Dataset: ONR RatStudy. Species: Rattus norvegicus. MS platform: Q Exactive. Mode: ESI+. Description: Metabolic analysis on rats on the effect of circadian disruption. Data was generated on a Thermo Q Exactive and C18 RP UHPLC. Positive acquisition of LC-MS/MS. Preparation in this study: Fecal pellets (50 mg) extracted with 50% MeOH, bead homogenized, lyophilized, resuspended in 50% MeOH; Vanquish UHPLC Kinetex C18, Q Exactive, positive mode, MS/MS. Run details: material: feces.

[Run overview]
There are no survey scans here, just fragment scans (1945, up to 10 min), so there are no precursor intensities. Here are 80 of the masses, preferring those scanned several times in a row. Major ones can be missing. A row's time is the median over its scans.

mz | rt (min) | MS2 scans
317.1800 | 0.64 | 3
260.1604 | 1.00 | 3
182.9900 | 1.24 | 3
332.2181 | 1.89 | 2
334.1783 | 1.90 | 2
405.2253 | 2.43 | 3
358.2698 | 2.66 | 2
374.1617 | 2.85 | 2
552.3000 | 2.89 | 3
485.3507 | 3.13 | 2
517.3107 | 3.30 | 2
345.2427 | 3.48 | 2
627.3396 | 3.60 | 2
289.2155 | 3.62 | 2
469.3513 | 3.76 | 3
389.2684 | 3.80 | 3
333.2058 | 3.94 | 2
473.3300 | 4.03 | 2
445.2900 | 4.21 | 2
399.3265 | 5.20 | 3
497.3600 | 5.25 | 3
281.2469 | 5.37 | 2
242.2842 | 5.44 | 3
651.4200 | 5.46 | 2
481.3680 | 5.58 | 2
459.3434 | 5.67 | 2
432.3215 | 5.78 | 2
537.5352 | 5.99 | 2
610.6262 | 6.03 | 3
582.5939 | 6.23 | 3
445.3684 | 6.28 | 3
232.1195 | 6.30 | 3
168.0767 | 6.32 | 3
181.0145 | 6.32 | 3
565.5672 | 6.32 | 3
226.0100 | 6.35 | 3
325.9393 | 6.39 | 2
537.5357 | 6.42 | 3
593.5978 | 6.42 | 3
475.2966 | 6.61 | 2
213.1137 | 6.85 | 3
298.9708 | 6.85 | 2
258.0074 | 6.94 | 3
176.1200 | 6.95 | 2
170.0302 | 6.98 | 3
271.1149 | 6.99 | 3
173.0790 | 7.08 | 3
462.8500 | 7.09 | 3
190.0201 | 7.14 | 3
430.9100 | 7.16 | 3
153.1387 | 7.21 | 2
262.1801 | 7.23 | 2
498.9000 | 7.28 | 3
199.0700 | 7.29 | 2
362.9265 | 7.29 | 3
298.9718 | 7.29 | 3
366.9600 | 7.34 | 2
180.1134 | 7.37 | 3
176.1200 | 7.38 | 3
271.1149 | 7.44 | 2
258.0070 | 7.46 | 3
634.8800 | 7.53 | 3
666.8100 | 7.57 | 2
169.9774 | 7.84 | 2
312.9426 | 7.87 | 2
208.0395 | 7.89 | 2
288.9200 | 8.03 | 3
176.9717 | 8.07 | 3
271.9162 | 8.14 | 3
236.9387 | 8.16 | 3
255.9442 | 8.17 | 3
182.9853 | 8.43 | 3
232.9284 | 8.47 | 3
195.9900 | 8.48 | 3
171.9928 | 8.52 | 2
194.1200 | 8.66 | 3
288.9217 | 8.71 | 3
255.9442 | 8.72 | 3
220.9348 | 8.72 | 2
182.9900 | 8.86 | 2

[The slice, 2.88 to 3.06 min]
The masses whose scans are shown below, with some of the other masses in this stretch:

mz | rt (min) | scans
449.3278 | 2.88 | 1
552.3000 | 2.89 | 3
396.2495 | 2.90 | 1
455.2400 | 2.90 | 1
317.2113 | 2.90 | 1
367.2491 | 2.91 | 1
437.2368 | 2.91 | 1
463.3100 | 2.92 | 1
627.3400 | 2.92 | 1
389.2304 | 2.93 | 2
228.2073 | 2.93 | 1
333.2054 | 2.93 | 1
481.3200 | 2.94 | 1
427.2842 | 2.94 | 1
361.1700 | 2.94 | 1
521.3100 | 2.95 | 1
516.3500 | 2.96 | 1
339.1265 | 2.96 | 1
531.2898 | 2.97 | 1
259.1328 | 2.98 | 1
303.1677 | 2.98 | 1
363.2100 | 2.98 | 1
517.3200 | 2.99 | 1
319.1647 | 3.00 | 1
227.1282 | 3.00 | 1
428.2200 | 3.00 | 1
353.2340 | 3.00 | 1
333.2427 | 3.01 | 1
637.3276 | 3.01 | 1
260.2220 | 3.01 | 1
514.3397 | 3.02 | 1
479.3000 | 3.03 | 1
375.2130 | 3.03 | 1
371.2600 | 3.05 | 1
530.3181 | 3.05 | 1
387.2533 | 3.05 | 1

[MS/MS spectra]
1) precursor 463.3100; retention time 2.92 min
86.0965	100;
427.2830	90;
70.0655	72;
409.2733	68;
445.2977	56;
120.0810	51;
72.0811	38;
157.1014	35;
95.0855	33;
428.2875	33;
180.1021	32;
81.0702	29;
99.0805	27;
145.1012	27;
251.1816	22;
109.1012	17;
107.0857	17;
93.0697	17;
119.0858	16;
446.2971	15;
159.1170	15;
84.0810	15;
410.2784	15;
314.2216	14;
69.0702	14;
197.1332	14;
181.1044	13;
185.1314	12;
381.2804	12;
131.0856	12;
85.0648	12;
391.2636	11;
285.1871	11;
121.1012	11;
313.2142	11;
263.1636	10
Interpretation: Formula candidates: C28H39N4O2+, score 0.09. Neutral losses: H2O to 445.2977. By mass alone: 159.1170 C12H15+, 157.1014 C12H13+, 145.1012 C11H13+, 131.0856 C10H11+, 121.1012 C9H13+, 120.0810 C8H10N+, 119.0858 C9H11+, 109.1012 C8H13+, 107.0857 C8H11+, 95.0855 C7H11+, 93.0697 C7H9+, 86.0965 C5H12N+, 84.0810 C5H10N+, 81.0702 C6H9+, 72.0811 C4H10N+, 70.0655 C4H8N+, 69.0702 C5H9+. Commonly read as 120.0810 (phenylalanine immonium), 86.0965 (leucine or isoleucine immonium), 70.0655 (proline immonium), though other structures fit.

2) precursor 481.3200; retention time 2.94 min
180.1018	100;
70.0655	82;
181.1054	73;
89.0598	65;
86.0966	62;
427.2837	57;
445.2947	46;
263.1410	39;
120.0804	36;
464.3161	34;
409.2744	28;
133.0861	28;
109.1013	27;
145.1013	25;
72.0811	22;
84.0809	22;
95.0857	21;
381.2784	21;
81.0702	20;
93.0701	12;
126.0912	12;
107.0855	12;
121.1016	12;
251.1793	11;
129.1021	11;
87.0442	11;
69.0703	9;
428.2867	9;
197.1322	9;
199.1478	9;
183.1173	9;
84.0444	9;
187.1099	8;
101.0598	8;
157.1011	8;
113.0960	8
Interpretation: By mass alone: 157.1011 C12H13+, 145.1013 C11H13+, 121.1016 C9H13+, 120.0804 C8H10N+, 109.1013 C8H13+, 107.0855 C8H11+, 95.0857 C7H11+, 93.0701 C7H9+, 89.0598 C4H9O2+, 87.0442 C4H7O2+, 86.0966 C5H12N+, 84.0809 C5H10N+, 84.0444 C4H6NO+, 81.0702 C6H9+, 72.0811 C4H10N+, 70.0655 C4H8N+, 69.0703 C5H9+. Commonly read as 120.0804 (phenylalanine immonium), 89.0598 (polyethylene glycol unit), 86.0966 (leucine or isoleucine immonium), though other structures fit.

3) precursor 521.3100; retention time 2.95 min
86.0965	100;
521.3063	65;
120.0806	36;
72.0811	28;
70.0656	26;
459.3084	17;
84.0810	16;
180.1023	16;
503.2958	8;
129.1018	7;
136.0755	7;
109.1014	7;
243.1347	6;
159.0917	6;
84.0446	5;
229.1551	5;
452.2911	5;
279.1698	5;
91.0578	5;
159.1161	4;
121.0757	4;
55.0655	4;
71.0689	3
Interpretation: Formula candidates: C24H45N2O10+, score 0.12. By mass alone: 159.0917 C10H11N2+, 120.0806 C8H10N+, 109.1014 C8H13+, 86.0965 C5H12N+, 84.0810 C5H10N+, 84.0446 C4H6NO+, 72.0811 C4H10N+, 70.0656 C4H8N+. Commonly read as 120.0806 (phenylalanine immonium), 86.0965 (leucine or isoleucine immonium), 84.0810 (lysine or pipecolate immonium), though other structures fit.

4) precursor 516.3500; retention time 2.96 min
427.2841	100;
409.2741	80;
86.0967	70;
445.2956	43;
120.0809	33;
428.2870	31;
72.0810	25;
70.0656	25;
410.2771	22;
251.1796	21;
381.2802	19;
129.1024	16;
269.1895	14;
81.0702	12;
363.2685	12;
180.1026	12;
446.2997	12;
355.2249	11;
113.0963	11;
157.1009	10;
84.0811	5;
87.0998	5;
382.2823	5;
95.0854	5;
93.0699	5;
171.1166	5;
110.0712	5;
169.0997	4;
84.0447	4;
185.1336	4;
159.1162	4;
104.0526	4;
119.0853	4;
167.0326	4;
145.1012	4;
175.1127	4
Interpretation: Ion formula probably C27H50NO8+. This scan alone may not settle the call. Estimated probability 0.77.
Peak formulas, by exact mass:
  445.2956 = C27H41O5+
  427.2841 = C27H39O4+
  381.2802 = C26H37O2+
  269.1895 = C19H25O+
  251.1796 = C19H23+
  185.1336 = C14H17+
  180.1026 = C10H14NO2+
  171.1166 = C13H15+
  159.1162 = C12H15+
  157.1009 = C12H13+
  119.0853 = C9H11+
  113.0963 = C7H13O+
  95.0854 = C7H11+
  93.0699 = C7H9+
  81.0702 = C6H9+

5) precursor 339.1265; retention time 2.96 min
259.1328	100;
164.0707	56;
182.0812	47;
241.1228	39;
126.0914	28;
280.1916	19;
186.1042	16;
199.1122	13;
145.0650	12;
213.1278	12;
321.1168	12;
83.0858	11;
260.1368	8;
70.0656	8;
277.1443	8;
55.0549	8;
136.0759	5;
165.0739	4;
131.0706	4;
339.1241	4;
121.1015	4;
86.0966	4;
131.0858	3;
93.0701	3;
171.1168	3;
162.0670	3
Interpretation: Neutral losses: H2O to 321.1168. By mass alone: 83.0858 C6H11+, 70.0656 C4H8N+, 55.0549 C4H7+.

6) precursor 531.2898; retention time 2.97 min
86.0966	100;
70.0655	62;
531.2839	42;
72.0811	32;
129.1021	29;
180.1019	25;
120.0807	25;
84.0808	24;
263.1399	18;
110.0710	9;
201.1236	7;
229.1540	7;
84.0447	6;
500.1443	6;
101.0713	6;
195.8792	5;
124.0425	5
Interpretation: Formula candidates: C29H43N2O5S+, score 0.14; C25H43N2O10+, score 0.11. By mass alone: 120.0807 C8H10N+, 101.0713 C4H9N2O+, 86.0966 C5H12N+, 84.0808 C5H10N+, 84.0447 C4H6NO+, 72.0811 C4H10N+, 70.0655 C4H8N+. Commonly read as 120.0807 (phenylalanine immonium), 86.0966 (leucine or isoleucine immonium), 84.0808 (lysine or pipecolate immonium), though other structures fit.

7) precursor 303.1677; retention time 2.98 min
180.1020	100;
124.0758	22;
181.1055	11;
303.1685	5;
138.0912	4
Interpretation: Likely formula C17H22N2O3 ([M+H]+, ion C17H23N2O3+). Estimated probability 0.73.
Peak formulas, by exact mass:
  303.1685 = C17H23N2O3+ (precursor)
  180.1020 = C10H14NO2+
  138.0912 = C8H12NO+
  124.0758 = C7H10NO+

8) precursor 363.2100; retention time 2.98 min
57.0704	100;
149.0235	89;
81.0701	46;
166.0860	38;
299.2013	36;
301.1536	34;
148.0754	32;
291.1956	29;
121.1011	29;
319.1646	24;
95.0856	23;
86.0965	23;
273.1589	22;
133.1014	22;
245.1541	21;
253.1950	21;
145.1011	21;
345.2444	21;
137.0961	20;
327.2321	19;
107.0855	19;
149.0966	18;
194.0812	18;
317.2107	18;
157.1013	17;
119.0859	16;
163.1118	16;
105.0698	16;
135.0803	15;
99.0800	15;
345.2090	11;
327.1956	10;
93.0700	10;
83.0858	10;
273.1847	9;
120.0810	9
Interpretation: Neutral losses: HCl to 327.2321. By mass alone: 157.1013 C12H13+, 145.1011 C11H13+, 133.1014 C10H13+, 121.1011 C9H13+, 120.0810 C8H10N+, 119.0859 C9H11+, 107.0855 C8H11+, 105.0698 C8H9+, 95.0856 C7H11+, 93.0700 C7H9+, 86.0965 C5H12N+, 83.0858 C6H11+, 81.0701 C6H9+, 57.0704 C4H9+. Commonly read as 86.0965 (leucine or isoleucine immonium), though other structures fit.

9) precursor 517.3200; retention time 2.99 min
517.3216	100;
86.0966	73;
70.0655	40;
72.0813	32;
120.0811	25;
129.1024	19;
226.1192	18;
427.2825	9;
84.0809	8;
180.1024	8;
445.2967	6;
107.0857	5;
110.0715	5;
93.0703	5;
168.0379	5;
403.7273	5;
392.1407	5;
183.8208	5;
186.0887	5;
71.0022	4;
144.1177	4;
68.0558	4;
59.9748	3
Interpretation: By mass alone: 120.0811 C8H10N+, 107.0857 C8H11+, 93.0703 C7H9+, 86.0966 C5H12N+, 84.0809 C5H10N+, 72.0813 C4H10N+, 70.0655 C4H8N+. Commonly read as 120.0811 (phenylalanine immonium), 86.0966 (leucine or isoleucine immonium), 70.0655 (proline immonium), though other structures fit.

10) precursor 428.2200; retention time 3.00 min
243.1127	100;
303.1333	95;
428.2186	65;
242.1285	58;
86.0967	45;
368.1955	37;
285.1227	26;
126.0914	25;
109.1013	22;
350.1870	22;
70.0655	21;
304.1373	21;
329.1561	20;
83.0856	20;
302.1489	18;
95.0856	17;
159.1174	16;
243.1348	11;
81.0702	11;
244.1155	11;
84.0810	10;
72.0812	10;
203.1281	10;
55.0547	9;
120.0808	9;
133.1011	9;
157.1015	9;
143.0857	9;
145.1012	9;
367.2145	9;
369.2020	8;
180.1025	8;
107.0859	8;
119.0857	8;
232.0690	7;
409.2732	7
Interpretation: By mass alone: 159.1174 C12H15+, 157.1015 C12H13+, 145.1012 C11H13+, 143.0857 C11H11+, 133.1011 C10H13+, 120.0808 C8H10N+, 119.0857 C9H11+, 109.1013 C8H13+, 107.0859 C8H11+, 95.0856 C7H11+, 86.0967 C5H12N+, 84.0810 C5H10N+, 83.0856 C6H11+, 81.0702 C6H9+, 72.0812 C4H10N+, 70.0655 C4H8N+, 55.0547 C4H7+. Commonly read as 86.0967 (leucine or isoleucine immonium), 70.0655 (proline immonium), though other structures fit.

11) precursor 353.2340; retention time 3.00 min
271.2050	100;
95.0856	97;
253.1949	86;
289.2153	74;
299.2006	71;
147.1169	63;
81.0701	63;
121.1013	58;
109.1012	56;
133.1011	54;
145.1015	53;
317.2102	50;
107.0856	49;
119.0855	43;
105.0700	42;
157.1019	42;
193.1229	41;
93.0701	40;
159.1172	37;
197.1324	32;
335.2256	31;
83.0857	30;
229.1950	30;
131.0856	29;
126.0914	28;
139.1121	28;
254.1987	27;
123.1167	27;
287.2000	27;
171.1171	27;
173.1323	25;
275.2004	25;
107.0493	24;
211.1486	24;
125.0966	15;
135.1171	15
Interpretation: Formula candidates: C21H29N4O+, score 0.21. By mass alone: 173.1323 C13H17+, 159.1172 C12H15+, 147.1169 C11H15+, 145.1015 C11H13+, 135.1171 C10H15+, 133.1011 C10H13+, 131.0856 C10H11+, 123.1167 C9H15+, 121.1013 C9H13+, 119.0855 C9H11+, 109.1012 C8H13+, 107.0856 C8H11+, 105.0700 C8H9+, 95.0856 C7H11+, 93.0701 C7H9+, 83.0857 C6H11+, 81.0701 C6H9+.

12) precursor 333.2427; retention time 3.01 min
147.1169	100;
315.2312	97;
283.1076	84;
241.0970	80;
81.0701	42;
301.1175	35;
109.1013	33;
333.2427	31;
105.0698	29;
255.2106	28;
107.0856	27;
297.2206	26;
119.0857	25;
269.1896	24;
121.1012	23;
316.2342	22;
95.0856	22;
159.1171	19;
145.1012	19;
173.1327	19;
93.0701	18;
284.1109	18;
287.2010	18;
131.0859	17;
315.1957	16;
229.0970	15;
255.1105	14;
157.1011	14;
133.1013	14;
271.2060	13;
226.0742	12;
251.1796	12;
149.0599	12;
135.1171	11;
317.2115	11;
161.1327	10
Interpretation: Likely formula C21H32O3 ([M+H]+, ion C21H33O3+). Estimated probability 0.76.
Peak formulas, by exact mass:
  333.2427 = C21H33O3+ (precursor)
  317.2115 = C20H29O3+
  315.2312 = C21H31O2+
  297.2206 = C21H29O+
  287.2010 = C19H27O2+
  271.2060 = C19H27O+
  269.1896 = C19H25O+
  255.2106 = C19H27+
  251.1796 = C19H23+
  173.1327 = C13H17+
  161.1327 = C12H17+
  159.1171 = C12H15+
  157.1011 = C12H13+
  149.0599 = C9H9O2+
  147.1169 = C11H15+
  145.1012 = C11H13+
  135.1171 = C10H15+
  133.1013 = C10H13+
  131.0859 = C10H11+
  121.1012 = C9H13+
  119.0857 = C9H11+
  109.1013 = C8H13+
  107.0856 = C8H11+
  105.0698 = C8H9+
  95.0856 = C7H11+
  93.0701 = C7H9+
  81.0701 = C6H9+
Possible structures for C21H32O3 [M+H]+ (probability):
  Alfaxalone, CC(=O)C1CCC2C3CCC4CC(O)CCC4(C)C3C(=O)CC12C (0.08)
  CC(=O)C1=CC(O)C2C3CCC4CC(O)CCC4(C)C3CCC12C (0.07)
  CC12OCC34CCC5C(CCC6CC(O)CCC65C)C3(CCC14)O2 (0.07)
  C=C1CC23CCC4C(C)(CC(=O)O)CCCC4(C)C2CCC1(O)C3 (0.05)
  CC1(O)OCC23CCC4C(CC=C5CC(O)CCC54C)C2CCC13 (0.05)
  not listed (0.68)

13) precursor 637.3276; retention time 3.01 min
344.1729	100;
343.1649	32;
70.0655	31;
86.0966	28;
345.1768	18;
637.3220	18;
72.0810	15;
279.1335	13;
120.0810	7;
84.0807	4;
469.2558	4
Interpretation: By mass alone: 120.0810 C8H10N+, 86.0966 C5H12N+, 72.0810 C4H10N+, 70.0655 C4H8N+. Commonly read as 86.0966 (leucine or isoleucine immonium), 70.0655 (proline immonium), though other structures fit.

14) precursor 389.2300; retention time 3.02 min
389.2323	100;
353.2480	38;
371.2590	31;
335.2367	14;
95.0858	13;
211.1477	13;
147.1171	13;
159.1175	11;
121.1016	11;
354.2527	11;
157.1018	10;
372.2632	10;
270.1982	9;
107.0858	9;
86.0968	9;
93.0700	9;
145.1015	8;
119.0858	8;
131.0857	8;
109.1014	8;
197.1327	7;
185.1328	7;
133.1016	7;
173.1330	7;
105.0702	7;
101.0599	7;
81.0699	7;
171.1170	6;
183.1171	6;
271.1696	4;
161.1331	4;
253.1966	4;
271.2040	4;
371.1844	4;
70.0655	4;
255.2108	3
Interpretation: By mass alone: 173.1330 C13H17+, 171.1170 C13H15+, 161.1331 C12H17+, 159.1175 C12H15+, 157.1018 C12H13+, 147.1171 C11H15+, 145.1015 C11H13+, 133.1016 C10H13+, 131.0857 C10H11+, 121.1016 C9H13+, 119.0858 C9H11+, 109.1014 C8H13+, 107.0858 C8H11+, 105.0702 C8H9+, 95.0858 C7H11+, 93.0700 C7H9+, 86.0968 C5H12N+, 81.0699 C6H9+, 70.0655 C4H8N+. Commonly read as 86.0968 (leucine or isoleucine immonium), though other structures fit.

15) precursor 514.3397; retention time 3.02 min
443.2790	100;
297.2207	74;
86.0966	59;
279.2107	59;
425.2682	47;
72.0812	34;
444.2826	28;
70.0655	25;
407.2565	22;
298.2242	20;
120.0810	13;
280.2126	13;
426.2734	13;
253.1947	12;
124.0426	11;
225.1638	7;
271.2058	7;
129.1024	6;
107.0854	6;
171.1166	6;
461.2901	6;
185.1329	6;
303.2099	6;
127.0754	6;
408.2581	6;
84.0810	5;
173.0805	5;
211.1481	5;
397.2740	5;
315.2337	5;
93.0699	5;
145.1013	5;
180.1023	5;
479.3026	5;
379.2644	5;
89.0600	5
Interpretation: Ion formula probably C27H48NO8+. This scan alone may not settle the call. Estimated probability 0.71.
Peak formulas, by exact mass:
  479.3026 = C27H43O7+
  461.2901 = C27H41O6+
  443.2790 = C27H39O5+
  425.2682 = C27H37O4+
  397.2740 = C26H37O3+
  379.2644 = C26H35O2+
  279.2107 = C21H27+
  271.2058 = C19H27O+
  253.1947 = C19H25+
  225.1638 = C17H21+
  211.1481 = C16H19+
  185.1329 = C14H17+
  180.1023 = C10H14NO2+
  173.0805 = C8H13O4+
  171.1166 = C13H15+
  145.1013 = C11H13+
  127.0754 = C7H11O2+
  107.0854 = C8H11+
  93.0699 = C7H9+

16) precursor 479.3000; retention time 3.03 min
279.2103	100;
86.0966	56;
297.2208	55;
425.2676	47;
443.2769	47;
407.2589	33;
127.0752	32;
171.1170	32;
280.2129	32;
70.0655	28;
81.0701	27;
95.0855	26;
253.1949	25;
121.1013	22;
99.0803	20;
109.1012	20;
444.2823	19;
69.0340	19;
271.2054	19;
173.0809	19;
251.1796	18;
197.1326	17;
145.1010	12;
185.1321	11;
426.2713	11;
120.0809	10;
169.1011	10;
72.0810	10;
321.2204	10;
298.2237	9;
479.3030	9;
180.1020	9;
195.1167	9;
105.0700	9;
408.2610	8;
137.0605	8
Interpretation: Neutral losses: 2 H2O to 443.2769, 3 H2O to 425.2676. By mass alone: 171.1170 C13H15+, 169.1011 C13H13+, 145.1010 C11H13+, 121.1013 C9H13+, 120.0809 C8H10N+, 109.1012 C8H13+, 105.0700 C8H9+, 95.0855 C7H11+, 86.0966 C5H12N+, 81.0701 C6H9+, 72.0810 C4H10N+, 70.0655 C4H8N+. Commonly read as 86.0966 (leucine or isoleucine immonium), 70.0655 (proline immonium), though other structures fit.

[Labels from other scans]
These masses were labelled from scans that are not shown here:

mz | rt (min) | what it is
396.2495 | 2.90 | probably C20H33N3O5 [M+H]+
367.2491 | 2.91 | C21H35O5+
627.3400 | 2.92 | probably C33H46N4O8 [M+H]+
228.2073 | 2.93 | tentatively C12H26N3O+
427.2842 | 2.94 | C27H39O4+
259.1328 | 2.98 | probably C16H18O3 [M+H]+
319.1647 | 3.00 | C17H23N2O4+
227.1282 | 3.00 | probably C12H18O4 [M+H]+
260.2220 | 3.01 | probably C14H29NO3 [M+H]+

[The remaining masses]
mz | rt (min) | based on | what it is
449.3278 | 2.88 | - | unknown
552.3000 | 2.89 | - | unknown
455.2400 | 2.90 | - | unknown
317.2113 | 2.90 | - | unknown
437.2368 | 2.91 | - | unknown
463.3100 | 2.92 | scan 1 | unknown
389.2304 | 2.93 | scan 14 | unknown
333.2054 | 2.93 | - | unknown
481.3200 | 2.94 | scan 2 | unknown
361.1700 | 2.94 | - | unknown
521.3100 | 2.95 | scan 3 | unknown
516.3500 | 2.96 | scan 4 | tentatively C27H50NO8+
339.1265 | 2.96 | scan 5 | unknown
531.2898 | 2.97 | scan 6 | unknown
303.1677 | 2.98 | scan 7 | probably C17H22N2O3 [M+H]+
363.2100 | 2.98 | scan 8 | unknown
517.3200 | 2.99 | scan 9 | unknown
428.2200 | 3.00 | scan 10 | unknown
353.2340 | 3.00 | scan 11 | unknown
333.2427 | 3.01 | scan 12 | probably C21H32O3 [M+H]+
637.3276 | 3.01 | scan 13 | unknown
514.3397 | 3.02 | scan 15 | tentatively C27H48NO8+
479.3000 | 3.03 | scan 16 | unknown
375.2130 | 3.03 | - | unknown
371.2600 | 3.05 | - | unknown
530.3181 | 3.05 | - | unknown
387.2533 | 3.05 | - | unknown